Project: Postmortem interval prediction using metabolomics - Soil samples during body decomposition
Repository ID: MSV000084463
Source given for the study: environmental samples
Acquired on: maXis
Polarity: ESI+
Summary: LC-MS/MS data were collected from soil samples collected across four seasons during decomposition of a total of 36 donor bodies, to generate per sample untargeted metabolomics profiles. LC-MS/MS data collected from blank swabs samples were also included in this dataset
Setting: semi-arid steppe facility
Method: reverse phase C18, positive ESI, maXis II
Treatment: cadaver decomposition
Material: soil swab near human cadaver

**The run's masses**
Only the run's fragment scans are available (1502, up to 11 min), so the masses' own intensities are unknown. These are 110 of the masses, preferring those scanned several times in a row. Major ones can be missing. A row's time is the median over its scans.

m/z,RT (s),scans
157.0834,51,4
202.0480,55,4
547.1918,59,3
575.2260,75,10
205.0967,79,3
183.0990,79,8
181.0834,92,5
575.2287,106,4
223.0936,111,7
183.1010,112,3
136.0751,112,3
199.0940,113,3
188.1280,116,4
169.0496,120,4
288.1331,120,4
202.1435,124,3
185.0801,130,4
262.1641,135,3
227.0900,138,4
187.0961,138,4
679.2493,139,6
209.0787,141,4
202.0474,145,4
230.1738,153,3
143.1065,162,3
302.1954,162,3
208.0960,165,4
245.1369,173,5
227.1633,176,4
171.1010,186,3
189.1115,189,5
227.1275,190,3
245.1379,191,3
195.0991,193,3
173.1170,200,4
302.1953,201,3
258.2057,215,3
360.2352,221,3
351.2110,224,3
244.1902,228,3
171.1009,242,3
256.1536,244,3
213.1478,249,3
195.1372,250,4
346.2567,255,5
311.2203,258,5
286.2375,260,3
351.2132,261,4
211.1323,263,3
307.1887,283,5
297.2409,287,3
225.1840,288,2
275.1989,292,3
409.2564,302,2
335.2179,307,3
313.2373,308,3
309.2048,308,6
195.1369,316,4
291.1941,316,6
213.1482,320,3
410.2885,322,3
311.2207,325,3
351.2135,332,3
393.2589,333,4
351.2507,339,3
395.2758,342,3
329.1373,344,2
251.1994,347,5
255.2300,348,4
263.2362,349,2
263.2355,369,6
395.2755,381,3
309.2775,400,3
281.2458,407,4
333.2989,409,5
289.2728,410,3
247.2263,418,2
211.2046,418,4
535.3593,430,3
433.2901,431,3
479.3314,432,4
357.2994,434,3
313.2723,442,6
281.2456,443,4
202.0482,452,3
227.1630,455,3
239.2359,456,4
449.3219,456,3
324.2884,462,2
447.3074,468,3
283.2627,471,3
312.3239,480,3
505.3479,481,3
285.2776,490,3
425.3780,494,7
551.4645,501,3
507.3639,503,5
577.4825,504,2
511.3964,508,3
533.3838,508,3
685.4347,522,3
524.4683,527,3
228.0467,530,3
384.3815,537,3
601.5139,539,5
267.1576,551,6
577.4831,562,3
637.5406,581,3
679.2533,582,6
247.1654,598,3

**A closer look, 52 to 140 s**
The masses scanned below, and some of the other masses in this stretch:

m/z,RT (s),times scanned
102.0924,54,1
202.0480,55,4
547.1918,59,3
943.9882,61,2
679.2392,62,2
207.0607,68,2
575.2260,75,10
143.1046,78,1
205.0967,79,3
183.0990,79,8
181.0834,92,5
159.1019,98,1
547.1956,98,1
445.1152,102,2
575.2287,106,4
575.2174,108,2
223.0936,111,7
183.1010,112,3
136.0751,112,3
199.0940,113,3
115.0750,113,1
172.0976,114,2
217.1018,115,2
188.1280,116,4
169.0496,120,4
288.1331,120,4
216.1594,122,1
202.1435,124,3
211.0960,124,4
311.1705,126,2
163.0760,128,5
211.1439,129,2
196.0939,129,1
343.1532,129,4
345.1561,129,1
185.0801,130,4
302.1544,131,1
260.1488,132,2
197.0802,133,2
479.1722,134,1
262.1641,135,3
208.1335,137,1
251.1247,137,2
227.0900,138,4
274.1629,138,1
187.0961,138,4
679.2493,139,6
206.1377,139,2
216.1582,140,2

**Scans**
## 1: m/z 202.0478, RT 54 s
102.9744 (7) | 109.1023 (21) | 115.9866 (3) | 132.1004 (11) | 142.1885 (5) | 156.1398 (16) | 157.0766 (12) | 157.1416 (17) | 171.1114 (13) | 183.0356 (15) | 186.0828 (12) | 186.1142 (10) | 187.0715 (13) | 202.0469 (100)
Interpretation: Unknown.

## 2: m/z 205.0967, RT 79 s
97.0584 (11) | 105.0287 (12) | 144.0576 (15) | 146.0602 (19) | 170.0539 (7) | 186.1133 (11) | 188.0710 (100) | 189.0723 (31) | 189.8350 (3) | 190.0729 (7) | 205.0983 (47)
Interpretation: Best structure, with high confidence: Tryptophan, NC(Cc1c[nH]c2ccccc12)C(=O)O (C11H12N2O2, [M+H]+). (p = 0.93). Class: Indoles and derivatives.
Peaks:
- 205.0983: precursor
- 188.0710: C11H10NO2+ loss of NH3
- 146.0602: C9H8NO+ loss of C2H5NO
Candidates for C11H12N2O2 [M+H]+, with the chance of each:
- Tryptophan, NC(Cc1c[nH]c2ccccc12)C(=O)O (0.93)
- none of these (0.07)

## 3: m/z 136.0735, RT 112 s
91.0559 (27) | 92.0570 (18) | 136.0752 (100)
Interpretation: Composition C8H10NO+; not identified further. A better scan would help confirm this. (p = 0.96).
Peaks:
- 136.0752: precursor
- 91.0559: C7H7+ loss of CH3NO

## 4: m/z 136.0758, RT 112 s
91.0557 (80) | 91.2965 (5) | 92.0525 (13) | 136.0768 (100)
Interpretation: Composition C8H10NO+; not identified further. A better scan would help confirm this. (p = 0.98).
Peaks:
- 136.0768: precursor
- 91.0557: C7H7+ loss of CH3NO

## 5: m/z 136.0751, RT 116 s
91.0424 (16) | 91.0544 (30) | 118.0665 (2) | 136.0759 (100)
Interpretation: Composition C8H10NO+; not identified further. (p = 1.00).
Peaks:
- 136.0759: precursor
- 118.0665: C8H8N+ loss of H2O
- 91.0544: C7H7+ loss of CH3NO

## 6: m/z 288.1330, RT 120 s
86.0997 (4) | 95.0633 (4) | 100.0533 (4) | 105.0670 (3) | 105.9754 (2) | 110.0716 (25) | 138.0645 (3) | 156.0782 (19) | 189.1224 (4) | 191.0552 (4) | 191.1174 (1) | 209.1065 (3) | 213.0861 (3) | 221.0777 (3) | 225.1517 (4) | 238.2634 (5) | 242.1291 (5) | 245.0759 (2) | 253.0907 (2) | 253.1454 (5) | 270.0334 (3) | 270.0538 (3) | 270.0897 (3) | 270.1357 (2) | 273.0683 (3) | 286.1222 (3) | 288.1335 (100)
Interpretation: Composition C15H18N3O3+; not identified further. (p = 0.99). Class: Carboxylic acids and derivatives.
Peaks:
- 288.1335: precursor
- 242.1291: C14H16N3O+ loss of CH2O2
- 209.1065: C14H13N2+ loss of CH5NO3
- 191.1174: C11H15N2O+ loss of C4H3NO2
- 138.0645: C6H8N3O+
- 110.0716: C5H8N3+
- 105.0670: C3H9N2O2+

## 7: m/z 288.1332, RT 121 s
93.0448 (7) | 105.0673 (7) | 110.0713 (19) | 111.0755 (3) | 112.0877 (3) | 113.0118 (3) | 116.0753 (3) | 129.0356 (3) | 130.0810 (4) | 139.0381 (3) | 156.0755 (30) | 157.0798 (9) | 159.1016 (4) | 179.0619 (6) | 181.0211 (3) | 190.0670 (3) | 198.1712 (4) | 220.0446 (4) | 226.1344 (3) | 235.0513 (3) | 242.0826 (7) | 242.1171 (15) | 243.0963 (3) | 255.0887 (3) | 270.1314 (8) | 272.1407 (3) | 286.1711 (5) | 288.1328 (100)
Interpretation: Best ion formula, uncertain: C15H18N3O3+. (p = 0.80).
Peaks:
- 288.1328: precursor
- 242.0826: C14H12NO3+ loss of CH6N2
- 226.1344: C14H16N3+ loss of CH2O3
- 190.0670: C14H8N+
- 179.0619: C12H7N2+
- 156.0755: C6H10N3O2+
- 139.0381: C7H7O3+
- 112.0877: C5H10N3+
- 110.0713: C5H8N3+
- 105.0673: C3H9N2O2+
- 93.0448: C5H5N2+

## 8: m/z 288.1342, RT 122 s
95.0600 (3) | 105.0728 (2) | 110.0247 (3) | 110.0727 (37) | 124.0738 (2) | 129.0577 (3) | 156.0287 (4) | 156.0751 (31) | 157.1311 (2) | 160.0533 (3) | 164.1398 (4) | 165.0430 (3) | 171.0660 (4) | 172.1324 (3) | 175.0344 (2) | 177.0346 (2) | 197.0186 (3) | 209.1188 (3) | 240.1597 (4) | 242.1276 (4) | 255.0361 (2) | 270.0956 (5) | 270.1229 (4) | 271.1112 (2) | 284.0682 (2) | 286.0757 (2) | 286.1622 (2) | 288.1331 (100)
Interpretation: Composition C15H18N3O3+; not identified further. (p = 0.96). Class: Carboxylic acids and derivatives.
Peaks:
- 288.1331: precursor
- 270.1229: C15H16N3O2+ loss of H2O
- 242.1276: C14H16N3O+ loss of CH2O2
- 156.0751: C6H10N3O2+
- 124.0738: C7H10NO+
- 110.0247: C5H4NO2+
- 95.0600: C5H7N2+

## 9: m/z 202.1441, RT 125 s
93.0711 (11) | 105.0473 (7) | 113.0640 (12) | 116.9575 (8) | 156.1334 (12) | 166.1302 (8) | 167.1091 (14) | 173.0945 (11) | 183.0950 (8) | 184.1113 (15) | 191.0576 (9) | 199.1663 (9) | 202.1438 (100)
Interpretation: Composition C10H20NO3+; not identified further. A better scan would help confirm this.

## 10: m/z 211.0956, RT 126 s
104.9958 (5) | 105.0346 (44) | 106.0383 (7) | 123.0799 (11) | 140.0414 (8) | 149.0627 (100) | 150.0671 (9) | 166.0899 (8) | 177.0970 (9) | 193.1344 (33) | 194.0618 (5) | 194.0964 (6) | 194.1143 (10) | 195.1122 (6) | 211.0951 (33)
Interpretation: Ion C11H15O4+, likely [M+H]+ of C11H14O4; structure open.

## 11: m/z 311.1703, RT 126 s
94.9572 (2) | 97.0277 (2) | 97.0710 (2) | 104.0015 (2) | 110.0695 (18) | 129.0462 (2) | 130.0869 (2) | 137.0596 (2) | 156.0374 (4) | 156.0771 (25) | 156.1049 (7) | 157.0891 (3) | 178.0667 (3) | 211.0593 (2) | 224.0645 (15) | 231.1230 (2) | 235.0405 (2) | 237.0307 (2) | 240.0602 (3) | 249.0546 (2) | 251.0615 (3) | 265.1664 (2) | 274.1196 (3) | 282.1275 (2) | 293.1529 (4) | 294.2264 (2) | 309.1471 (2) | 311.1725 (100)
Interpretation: Best ion formula, uncertain: C14H23N4O4+. (p = 0.57).
Peaks:
- 311.1725: precursor
- 265.1664: C13H21N4O2+ loss of CH2O2
- 231.1230: C12H15N4O+
- 224.0645: C9H10N3O4+ loss of C5H13N
- 178.0667: C13H8N+
- 156.0771: C6H10N3O2+
- 137.0596: C8H9O2+
- 130.0869: C6H12NO2+
- 129.0462: C8H5N2+
- 110.0695: C5H8N3+
- 97.0277: C5H5O2+
Candidates for C14H22N4O4 [M+H]+, with the chance of each:
- CC(=O)NCCCCCC(=O)NC(Cc1cnc[nH]1)C(=O)O (in silico) (0.08)
- CC(C)(C)NC(=O)CCC(=O)NC(Cc1cnc[nH]1)C(=O)O (in silico) (0.03)
- none of these (0.89)

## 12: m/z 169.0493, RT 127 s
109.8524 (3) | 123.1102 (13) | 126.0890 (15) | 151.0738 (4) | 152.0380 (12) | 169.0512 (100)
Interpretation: Composition C8H9O4+; not identified further. A better scan would help confirm this.

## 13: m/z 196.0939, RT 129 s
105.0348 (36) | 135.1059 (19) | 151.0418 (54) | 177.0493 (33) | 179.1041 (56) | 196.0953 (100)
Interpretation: Composition C8H15NNaO3+; not identified further. This ion alone may not settle the call.

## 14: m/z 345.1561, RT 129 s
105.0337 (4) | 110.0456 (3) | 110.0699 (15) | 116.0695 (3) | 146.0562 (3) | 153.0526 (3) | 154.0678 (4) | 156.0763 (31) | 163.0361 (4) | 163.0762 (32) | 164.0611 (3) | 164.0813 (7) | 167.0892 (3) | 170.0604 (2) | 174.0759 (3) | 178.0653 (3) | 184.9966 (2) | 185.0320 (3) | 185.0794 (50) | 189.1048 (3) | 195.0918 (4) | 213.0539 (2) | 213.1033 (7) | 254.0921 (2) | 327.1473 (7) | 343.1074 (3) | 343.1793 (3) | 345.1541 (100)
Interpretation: Formula candidates: C17H21N4O4+, score 0.27. Precursor loses H2O to 327.1473. By mass alone: 116.0695 C5H10NO2+.

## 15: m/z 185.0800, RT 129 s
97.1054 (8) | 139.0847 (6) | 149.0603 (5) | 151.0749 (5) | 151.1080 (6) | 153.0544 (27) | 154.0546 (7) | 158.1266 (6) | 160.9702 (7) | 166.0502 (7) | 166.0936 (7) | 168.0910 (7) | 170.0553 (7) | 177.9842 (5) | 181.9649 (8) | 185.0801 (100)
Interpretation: Composition C9H13O4+; not identified further. A better scan would help confirm this.

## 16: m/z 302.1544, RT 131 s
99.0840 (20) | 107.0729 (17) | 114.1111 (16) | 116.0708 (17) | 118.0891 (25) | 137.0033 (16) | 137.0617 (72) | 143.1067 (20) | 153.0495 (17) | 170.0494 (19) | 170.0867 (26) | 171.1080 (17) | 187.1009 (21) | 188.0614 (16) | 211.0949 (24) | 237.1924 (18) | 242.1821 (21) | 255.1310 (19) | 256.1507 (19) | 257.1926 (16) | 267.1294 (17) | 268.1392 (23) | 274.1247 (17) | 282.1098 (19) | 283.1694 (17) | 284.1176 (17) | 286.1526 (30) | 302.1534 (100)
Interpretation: Precursor loses C2H4 to 274.1247, CH2O2 to 256.1507. By mass alone: 116.0708 C5H10NO2+.

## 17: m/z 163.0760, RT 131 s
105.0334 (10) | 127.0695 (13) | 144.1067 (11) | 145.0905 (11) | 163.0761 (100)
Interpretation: Best ion formula, uncertain: C10H11O2+. A better scan would help confirm this.

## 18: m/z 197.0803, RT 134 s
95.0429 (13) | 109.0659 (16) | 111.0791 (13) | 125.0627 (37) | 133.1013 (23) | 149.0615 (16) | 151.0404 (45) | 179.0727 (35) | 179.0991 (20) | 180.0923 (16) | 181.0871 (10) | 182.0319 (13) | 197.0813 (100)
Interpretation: Best ion formula, uncertain: C10H13O4+.

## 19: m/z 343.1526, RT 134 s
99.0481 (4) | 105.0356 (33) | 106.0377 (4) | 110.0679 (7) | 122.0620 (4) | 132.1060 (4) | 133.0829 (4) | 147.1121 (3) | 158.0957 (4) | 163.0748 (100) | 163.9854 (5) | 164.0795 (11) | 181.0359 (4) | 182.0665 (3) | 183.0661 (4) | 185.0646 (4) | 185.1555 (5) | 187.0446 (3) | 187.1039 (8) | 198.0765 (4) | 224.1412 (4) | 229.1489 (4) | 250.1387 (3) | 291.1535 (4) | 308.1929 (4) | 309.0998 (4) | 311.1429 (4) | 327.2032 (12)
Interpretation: Tentatively Di(propylene glycol) dibenzoate, CC(COCC(C)OC(=O)c1ccccc1)OC(=O)c1ccccc1 (C20H22O5, [M+H]+). (p = 0.54). Class: Benzene and substituted derivatives.
Peaks:
- 163.0748: C10H11O2+
Candidates for C20H22O5 [M+H]+, with the chance of each:
- Di(propylene glycol) dibenzoate, CC(COCC(C)OC(=O)c1ccccc1)OC(=O)c1ccccc1 (0.54)
- 2-(2-benzoyloxypropoxy)propyl benzoate, CC(COC(=O)c1ccccc1)OCC(C)OC(=O)c1ccccc1 (0.08)
- 3-(3-benzoyloxypropoxy)propyl benzoate, O=C(OCCCOCCCOC(=O)c1ccccc1)c1ccccc1 (0.07)
- none of these (0.31)

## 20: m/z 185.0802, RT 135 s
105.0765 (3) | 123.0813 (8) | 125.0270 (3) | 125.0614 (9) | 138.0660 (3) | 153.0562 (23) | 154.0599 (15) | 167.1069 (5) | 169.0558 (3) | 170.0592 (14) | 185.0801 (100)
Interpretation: Composition C9H13O4+; not identified further. (p = 1.00). Class: Phenols. May be an in-source fragment.
Peaks:
- 185.0801: precursor
- 153.0562: C8H9O3+ loss of CH4O
- 125.0614: C7H9O2+ loss of C2H4O2
- 123.0813: C8H11O+ loss of CH2O3

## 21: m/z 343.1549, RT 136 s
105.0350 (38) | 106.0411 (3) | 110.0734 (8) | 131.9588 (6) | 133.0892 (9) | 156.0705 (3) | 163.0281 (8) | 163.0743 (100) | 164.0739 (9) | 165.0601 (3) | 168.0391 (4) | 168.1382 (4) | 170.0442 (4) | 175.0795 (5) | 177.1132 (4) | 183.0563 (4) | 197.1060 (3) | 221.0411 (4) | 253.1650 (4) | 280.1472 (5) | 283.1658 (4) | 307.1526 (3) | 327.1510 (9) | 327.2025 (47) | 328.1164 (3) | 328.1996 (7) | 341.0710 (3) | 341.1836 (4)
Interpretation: Tentatively Di(propylene glycol) dibenzoate, CC(COCC(C)OC(=O)c1ccccc1)OC(=O)c1ccccc1 (C20H22O5, [M+H]+). (p = 0.54). Class: Benzene and substituted derivatives.
Peaks:
- 163.0743: C10H11O2+
- 105.0350: C7H5O+
Candidates for C20H22O5 [M+H]+, with the chance of each:
- Di(propylene glycol) dibenzoate, CC(COCC(C)OC(=O)c1ccccc1)OC(=O)c1ccccc1 (0.54)
- 2-(2-benzoyloxypropoxy)propyl benzoate, CC(COC(=O)c1ccccc1)OCC(C)OC(=O)c1ccccc1 (0.07)
- 3-(3-benzoyloxypropoxy)propyl benzoate, O=C(OCCCOCCCOC(=O)c1ccccc1)c1ccccc1 (0.06)
- none of these (0.33)

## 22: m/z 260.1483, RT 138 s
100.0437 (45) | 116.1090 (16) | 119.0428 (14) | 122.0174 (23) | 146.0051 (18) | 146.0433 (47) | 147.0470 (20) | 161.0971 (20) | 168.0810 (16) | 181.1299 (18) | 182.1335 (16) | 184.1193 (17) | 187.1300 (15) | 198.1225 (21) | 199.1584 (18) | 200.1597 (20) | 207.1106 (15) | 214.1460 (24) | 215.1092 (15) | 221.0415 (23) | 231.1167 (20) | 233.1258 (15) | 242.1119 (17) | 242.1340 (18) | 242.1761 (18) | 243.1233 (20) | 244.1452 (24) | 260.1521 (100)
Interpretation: Best ion formula, uncertain: C12H22NO5+.

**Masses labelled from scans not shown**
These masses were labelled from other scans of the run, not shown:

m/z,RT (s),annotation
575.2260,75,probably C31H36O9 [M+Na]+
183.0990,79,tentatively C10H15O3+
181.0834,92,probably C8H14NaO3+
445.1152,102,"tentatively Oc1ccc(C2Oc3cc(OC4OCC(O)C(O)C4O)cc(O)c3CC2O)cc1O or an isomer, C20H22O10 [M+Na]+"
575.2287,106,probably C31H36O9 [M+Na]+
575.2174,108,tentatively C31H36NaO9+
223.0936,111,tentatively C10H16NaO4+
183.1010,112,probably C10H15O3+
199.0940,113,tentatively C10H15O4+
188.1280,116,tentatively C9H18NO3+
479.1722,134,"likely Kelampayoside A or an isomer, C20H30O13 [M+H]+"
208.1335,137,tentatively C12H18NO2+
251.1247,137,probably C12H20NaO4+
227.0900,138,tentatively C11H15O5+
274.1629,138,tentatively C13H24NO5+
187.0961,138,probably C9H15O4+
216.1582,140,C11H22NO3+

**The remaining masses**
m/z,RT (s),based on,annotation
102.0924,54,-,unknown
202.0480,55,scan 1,unknown
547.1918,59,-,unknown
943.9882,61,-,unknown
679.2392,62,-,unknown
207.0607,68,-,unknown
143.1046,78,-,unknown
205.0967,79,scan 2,"Tryptophan, C11H12N2O2 [M+H]+"
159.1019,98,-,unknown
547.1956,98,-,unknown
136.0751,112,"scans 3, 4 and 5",probably C8H10NO+
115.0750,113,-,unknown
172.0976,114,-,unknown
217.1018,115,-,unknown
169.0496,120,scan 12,probably C8H9O4+
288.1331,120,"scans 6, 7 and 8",C15H18N3O3+
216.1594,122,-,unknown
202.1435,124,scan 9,probably C10H20NO3+
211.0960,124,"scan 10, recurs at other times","probably C11H14O4 [M+H]+ (perhaps background, or a peak's tail)"
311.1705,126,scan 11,tentatively C14H23N4O4+
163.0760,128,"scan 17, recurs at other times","tentatively C10H11O2+ (perhaps background, or a peak's tail)"
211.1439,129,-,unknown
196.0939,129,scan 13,probably C8H15NNaO3+
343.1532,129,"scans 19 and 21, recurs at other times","tentatively Di(propylene glycol) dibenzoate, C20H22O5 [M+H]+, usually a lab contaminant (perhaps background, or a peak's tail)"
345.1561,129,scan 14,unknown
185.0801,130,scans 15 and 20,probably C9H13O4+
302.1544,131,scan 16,unknown
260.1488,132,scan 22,tentatively C12H22NO5+
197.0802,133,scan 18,tentatively C10H13O4+
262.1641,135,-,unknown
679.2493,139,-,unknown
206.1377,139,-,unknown